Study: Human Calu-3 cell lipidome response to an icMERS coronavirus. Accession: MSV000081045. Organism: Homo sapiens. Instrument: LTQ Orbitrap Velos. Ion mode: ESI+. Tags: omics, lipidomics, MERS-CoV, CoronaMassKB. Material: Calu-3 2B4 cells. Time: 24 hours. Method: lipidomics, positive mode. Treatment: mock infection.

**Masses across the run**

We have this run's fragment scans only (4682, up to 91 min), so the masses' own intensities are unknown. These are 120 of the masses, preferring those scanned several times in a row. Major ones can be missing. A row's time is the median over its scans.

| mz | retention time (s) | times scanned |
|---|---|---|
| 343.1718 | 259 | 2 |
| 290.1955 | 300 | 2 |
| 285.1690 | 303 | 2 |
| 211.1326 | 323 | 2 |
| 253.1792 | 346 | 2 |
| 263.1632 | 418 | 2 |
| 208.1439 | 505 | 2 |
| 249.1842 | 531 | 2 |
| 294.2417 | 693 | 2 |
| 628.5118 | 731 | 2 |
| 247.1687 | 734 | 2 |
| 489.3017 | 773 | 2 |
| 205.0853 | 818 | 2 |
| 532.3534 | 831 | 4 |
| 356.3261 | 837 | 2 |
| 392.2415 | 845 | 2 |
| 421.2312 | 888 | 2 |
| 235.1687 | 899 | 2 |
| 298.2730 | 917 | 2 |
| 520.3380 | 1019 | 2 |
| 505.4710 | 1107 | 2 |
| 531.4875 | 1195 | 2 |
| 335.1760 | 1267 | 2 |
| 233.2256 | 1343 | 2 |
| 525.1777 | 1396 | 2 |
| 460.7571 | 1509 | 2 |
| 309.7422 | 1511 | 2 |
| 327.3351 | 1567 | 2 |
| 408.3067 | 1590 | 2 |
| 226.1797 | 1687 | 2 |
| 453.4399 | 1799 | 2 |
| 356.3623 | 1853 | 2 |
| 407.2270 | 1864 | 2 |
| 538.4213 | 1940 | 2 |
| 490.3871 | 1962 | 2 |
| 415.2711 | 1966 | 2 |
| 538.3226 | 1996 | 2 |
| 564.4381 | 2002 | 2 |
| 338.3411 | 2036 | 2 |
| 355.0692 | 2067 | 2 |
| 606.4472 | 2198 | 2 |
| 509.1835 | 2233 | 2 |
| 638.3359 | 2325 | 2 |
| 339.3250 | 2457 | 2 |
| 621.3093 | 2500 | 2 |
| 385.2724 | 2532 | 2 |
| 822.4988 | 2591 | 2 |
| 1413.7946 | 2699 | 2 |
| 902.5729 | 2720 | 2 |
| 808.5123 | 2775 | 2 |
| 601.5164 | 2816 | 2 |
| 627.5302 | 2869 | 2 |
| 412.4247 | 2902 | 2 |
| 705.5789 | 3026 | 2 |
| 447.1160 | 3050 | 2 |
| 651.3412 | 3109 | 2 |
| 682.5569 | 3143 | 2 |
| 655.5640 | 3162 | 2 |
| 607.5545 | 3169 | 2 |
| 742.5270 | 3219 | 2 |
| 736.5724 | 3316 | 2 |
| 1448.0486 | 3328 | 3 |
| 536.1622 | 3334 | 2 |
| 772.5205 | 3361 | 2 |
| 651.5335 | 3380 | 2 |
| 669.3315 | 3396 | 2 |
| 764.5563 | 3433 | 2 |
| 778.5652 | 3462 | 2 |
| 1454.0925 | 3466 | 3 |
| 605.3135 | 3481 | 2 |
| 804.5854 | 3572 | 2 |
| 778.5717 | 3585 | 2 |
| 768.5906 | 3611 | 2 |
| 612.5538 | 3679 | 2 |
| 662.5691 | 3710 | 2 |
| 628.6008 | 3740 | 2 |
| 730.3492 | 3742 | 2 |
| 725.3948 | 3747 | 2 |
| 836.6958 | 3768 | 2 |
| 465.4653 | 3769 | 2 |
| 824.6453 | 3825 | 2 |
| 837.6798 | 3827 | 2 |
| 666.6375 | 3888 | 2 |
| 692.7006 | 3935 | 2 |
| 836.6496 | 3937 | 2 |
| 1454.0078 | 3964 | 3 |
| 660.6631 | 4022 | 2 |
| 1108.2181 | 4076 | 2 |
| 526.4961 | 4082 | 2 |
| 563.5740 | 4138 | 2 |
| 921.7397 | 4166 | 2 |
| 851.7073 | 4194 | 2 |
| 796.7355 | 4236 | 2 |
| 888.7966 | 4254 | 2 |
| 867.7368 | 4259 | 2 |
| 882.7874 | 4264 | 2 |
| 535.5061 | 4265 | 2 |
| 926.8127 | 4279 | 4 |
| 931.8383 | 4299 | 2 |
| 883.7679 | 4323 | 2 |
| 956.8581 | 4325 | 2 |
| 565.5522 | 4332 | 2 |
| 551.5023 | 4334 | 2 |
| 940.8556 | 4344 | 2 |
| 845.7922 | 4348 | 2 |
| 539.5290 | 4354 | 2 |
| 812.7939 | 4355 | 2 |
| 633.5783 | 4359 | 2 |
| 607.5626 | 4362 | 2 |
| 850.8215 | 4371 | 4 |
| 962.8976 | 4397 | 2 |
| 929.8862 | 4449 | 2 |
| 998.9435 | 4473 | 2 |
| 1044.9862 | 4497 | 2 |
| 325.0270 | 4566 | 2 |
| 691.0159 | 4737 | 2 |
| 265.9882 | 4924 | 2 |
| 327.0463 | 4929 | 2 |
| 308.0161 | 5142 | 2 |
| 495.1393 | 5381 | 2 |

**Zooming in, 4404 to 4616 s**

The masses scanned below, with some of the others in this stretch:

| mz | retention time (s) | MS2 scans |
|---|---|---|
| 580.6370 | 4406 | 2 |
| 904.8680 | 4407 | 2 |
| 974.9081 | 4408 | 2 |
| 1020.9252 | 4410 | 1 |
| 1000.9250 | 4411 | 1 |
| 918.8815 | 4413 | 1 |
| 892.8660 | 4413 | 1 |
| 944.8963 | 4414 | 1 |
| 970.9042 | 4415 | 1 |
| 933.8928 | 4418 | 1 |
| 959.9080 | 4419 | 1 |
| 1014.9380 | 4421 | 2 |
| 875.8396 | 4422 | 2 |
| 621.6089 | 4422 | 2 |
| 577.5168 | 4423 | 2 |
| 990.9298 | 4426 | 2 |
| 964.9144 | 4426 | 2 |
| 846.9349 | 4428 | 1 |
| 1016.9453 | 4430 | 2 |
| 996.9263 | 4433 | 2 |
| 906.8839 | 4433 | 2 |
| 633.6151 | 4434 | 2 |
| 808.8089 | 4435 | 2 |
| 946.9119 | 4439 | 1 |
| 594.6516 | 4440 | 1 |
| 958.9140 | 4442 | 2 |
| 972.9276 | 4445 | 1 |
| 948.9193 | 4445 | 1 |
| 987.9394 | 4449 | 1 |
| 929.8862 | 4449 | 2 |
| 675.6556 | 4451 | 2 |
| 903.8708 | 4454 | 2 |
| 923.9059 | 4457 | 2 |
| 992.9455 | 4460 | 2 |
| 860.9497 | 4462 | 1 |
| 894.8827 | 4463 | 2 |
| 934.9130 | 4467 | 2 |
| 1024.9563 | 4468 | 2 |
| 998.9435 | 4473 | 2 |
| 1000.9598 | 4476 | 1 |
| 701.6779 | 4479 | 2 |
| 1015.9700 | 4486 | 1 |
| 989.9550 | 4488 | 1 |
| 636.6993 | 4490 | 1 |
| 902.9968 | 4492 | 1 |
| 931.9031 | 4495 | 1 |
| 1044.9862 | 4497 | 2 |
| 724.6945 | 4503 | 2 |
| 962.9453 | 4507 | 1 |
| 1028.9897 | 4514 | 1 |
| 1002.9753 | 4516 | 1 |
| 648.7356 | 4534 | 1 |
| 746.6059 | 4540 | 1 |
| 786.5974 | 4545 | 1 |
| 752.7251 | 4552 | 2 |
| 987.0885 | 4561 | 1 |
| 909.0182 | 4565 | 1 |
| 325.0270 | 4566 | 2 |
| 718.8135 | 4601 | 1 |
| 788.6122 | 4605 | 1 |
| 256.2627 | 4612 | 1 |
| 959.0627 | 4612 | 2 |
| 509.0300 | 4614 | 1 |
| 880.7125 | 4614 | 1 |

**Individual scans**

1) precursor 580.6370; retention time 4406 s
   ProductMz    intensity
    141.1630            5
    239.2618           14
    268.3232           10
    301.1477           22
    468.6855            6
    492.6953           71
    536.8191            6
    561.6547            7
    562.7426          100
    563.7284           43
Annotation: Reads as inorganic or metal-containing ion. (p = 0.65)

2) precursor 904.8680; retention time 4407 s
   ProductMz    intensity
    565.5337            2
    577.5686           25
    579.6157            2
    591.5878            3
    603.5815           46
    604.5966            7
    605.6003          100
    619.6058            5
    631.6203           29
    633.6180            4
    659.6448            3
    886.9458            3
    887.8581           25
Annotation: Ion formula probably C58H114NO5+. This scan alone may not settle the call.

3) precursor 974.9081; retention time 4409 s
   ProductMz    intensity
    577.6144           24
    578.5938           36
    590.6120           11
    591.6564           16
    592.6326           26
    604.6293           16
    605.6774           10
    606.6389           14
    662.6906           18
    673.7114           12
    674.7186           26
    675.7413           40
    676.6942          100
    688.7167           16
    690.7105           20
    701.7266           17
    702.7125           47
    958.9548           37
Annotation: Composition C62H120NO6+; not identified further.

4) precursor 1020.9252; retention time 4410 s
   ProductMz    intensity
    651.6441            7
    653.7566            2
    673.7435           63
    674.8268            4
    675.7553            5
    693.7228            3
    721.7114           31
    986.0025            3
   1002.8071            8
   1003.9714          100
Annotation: Ion formula probably C67H122NO5+. This scan alone may not settle the call.

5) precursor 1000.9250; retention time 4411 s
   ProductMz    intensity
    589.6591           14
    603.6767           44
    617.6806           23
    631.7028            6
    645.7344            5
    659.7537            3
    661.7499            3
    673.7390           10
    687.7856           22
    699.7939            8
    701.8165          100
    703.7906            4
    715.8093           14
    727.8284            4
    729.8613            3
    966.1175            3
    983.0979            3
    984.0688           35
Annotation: Ion formula probably C64H122NO6+. This scan alone may not settle the call.

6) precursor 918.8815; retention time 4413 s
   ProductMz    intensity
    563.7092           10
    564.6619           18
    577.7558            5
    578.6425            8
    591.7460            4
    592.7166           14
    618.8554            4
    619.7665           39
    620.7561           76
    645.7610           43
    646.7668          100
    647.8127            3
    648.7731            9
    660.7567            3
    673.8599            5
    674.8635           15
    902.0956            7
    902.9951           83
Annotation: Ion formula probably C59H116NO5+. This scan alone may not settle the call.

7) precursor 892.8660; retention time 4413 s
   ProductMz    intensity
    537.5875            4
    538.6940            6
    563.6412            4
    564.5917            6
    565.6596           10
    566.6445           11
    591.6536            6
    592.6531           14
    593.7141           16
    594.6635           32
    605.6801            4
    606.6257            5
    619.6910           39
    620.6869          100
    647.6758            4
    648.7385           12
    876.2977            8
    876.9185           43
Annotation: Ion formula probably C57H114NO5+.

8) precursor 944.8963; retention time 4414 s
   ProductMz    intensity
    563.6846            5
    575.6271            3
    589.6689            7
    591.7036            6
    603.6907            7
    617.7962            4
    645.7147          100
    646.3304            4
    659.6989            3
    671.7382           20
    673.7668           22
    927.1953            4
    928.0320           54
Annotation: Ion formula probably C61H118NO5+. This scan alone may not settle the call. (p = 0.81)

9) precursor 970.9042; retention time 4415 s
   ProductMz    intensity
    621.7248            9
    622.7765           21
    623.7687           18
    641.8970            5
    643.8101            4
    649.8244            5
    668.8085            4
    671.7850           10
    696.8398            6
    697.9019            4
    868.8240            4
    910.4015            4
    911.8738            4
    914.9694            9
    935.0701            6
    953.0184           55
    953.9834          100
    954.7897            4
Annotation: Ion formula probably C63H118NO5+. The selected precursor is its M+2 isotope peak.

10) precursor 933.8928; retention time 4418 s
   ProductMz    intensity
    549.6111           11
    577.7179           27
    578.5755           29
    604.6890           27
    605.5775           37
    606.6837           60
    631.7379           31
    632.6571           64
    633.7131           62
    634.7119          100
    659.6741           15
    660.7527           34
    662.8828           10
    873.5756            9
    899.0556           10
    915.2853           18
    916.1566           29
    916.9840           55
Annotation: Ion formula probably C59H117N2O5+. This scan alone may not settle the call. (p = 0.75)

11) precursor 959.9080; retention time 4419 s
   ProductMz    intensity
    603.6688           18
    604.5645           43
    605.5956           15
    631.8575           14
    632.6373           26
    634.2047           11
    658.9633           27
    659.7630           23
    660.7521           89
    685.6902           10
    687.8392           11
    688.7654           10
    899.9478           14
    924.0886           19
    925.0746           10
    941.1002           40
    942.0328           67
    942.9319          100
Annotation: Ion formula probably C61H119N2O5+. Another ion of the same compound would help confirm this.

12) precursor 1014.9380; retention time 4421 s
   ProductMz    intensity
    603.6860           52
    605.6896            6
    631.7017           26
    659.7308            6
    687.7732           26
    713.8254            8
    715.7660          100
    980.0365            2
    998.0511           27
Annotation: Ion formula probably C65H124NO6+.

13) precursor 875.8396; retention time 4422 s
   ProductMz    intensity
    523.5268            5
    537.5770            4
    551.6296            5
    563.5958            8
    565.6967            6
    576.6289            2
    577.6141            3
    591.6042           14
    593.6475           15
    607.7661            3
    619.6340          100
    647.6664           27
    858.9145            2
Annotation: Composition C57H111O5+; not identified further. This scan alone may not settle the call.

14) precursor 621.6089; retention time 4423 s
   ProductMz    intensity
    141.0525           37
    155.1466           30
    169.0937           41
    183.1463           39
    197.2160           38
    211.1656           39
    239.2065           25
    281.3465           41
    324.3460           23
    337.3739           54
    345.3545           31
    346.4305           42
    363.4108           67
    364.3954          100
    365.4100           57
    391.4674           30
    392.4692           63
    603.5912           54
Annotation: No confident match or formula.

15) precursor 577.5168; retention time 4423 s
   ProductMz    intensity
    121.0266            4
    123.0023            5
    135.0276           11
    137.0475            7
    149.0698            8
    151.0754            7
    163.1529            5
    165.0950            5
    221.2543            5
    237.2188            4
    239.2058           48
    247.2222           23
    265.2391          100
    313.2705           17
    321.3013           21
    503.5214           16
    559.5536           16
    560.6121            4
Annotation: Composition C37H69O4+; not identified further. This scan alone may not settle the call.

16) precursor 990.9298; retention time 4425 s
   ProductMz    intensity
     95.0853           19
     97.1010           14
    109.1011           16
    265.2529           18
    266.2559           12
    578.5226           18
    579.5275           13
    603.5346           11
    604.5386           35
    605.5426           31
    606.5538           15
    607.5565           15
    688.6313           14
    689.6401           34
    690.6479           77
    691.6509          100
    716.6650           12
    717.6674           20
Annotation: Ion formula probably C63H122NO6+. The selected precursor is its M+2 isotope peak.

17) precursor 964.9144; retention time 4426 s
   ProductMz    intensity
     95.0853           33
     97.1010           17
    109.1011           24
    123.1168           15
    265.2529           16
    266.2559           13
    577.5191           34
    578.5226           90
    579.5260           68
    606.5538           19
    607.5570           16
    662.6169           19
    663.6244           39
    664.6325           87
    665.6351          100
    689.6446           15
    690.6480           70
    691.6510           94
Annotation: Low-mass fragments fit 123.1168 C9H15+, 109.1011 C8H13+, 97.1010 C7H13+, 95.0853 C7H11+.

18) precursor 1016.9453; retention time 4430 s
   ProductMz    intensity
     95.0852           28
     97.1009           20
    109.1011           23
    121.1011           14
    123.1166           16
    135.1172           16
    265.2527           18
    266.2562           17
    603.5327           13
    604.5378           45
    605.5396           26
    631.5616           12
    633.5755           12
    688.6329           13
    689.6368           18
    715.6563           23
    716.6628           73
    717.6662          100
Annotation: Ion formula probably C65H124NO6+. The selected precursor is its M+2 isotope peak. (p = 0.67)

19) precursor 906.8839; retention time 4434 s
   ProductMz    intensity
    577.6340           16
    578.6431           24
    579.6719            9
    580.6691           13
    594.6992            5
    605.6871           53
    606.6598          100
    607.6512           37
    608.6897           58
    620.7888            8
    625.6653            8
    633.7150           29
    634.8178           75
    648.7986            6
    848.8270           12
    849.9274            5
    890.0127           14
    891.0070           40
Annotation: Ion formula probably C58H116NO5+. This scan alone may not settle the call.

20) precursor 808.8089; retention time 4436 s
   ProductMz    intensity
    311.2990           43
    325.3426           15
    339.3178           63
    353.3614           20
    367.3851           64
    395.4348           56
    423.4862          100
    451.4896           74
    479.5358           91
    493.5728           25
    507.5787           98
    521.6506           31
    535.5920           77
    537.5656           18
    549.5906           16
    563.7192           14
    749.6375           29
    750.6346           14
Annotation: Ion formula probably C52H106NO4+. This scan alone may not settle the call.

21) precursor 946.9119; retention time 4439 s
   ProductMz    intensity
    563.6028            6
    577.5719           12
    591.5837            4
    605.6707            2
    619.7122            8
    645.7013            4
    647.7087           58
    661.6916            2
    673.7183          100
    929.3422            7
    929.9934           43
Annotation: Ion formula probably C61H120NO5+. This scan alone may not settle the call.

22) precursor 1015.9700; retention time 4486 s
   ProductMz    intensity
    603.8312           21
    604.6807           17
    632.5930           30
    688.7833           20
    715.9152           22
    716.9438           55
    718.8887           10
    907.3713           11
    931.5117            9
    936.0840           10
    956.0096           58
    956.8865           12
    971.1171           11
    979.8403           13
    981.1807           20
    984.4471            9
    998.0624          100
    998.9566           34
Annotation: Ion formula probably C65H127N2O5+. Another ion of the same compound would help confirm this.

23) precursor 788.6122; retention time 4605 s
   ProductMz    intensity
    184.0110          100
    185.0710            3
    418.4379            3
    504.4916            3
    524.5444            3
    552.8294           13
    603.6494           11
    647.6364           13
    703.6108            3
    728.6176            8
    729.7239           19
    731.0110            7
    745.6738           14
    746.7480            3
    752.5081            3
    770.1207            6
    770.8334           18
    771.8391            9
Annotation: Ion formula probably C44H87NO8P+. This scan alone may not settle the call. Some main peaks are unassigned, so the spectrum may be mixed.

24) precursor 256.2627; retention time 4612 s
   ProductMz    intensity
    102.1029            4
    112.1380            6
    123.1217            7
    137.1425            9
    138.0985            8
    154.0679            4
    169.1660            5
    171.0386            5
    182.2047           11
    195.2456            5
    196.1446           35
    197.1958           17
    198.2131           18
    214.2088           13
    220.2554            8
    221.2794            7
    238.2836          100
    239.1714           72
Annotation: Ion formula probably C16H34NO+. Some main peaks are unassigned, so the spectrum may be mixed.

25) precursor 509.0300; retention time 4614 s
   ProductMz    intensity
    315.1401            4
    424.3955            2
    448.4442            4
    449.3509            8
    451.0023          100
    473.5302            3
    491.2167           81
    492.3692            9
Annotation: Reads as inorganic or metal-containing ion. This scan alone may not settle the call. (p = 0.77)

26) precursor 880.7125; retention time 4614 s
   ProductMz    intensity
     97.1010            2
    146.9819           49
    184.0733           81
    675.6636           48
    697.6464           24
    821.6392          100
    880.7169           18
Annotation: Probably PC O-42:1, C50H100NO7P, as [M+Na]+. (p = 0.75).
Annotated peaks: 146.9819 C2H5NaO4P+; 697.6464 C45H86NaO3+; 821.6392 C47H91NaO7P+ (C3H9N lost); 880.7169 precursor

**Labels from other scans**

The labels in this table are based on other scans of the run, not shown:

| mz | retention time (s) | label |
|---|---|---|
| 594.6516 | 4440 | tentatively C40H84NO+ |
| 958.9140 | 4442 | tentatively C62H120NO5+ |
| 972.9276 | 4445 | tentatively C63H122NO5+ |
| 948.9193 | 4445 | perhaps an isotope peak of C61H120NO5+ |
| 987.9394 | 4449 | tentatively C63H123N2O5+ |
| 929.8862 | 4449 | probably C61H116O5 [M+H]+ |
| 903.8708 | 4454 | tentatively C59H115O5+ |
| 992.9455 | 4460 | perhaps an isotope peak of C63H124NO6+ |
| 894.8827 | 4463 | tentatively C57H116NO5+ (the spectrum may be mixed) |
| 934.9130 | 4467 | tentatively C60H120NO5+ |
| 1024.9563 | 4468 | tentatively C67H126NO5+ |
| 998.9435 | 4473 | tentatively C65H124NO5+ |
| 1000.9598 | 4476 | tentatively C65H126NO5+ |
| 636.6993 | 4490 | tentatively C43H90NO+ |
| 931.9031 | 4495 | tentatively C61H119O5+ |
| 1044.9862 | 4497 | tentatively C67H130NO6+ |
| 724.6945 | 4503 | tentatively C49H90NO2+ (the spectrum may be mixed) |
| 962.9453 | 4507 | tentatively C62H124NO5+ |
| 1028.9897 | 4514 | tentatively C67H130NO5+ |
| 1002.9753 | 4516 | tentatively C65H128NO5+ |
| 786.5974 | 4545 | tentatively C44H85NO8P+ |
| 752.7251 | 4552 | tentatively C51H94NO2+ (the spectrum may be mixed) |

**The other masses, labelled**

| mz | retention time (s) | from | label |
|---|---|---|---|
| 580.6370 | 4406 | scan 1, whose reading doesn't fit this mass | unlabelled |
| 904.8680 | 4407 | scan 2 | tentatively C58H114NO5+ |
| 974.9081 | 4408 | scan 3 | probably C62H120NO6+ |
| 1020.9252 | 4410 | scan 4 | tentatively C67H122NO5+ |
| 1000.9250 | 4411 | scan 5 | tentatively C64H122NO6+ |
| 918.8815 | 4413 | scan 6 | tentatively C59H116NO5+ |
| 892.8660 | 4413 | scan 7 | tentatively C57H114NO5+ |
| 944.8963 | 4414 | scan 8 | tentatively C61H118NO5+ |
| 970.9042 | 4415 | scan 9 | perhaps an isotope peak of C63H118NO5+ |
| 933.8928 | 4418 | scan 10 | tentatively C59H117N2O5+ |
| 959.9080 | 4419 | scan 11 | tentatively C61H119N2O5+ |
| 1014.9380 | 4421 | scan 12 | tentatively C65H124NO6+ |
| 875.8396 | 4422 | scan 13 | probably C57H111O5+ |
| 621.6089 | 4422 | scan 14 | unlabelled |
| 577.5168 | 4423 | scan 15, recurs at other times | probably C37H69O4+ (perhaps background, or a peak's tail) |
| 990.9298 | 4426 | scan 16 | perhaps an isotope peak of C63H122NO6+ |
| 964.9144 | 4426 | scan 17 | unlabelled |
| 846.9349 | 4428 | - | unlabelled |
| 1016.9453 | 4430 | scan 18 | perhaps an isotope peak of C65H124NO6+ |
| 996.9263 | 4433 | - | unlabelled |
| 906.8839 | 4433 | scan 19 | tentatively C58H116NO5+ |
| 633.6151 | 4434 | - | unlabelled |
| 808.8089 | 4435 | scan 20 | tentatively C52H106NO4+ |
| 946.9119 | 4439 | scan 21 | tentatively C61H120NO5+ |
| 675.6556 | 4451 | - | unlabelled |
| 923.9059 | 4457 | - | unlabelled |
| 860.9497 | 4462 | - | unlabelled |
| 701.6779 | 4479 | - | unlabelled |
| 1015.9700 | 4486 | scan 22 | tentatively C65H127N2O5+ |
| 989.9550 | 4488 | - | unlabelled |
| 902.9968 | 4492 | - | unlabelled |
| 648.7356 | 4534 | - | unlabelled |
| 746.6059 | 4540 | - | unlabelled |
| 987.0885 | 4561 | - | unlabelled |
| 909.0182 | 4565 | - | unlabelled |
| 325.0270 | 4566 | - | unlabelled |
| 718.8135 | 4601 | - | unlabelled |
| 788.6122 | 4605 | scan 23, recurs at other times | tentatively C44H87NO8P+ (the spectrum may be mixed) (perhaps background, or a peak's tail) |
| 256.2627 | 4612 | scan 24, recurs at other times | tentatively C16H34NO+ (the spectrum may be mixed) (perhaps background, or a peak's tail) |
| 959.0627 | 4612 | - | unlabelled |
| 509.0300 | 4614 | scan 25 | probably an inorganic or metal-containing ion |
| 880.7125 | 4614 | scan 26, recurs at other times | likely PC O-42:1, C50H100NO7P [M+Na]+ (perhaps background, or a peak's tail) |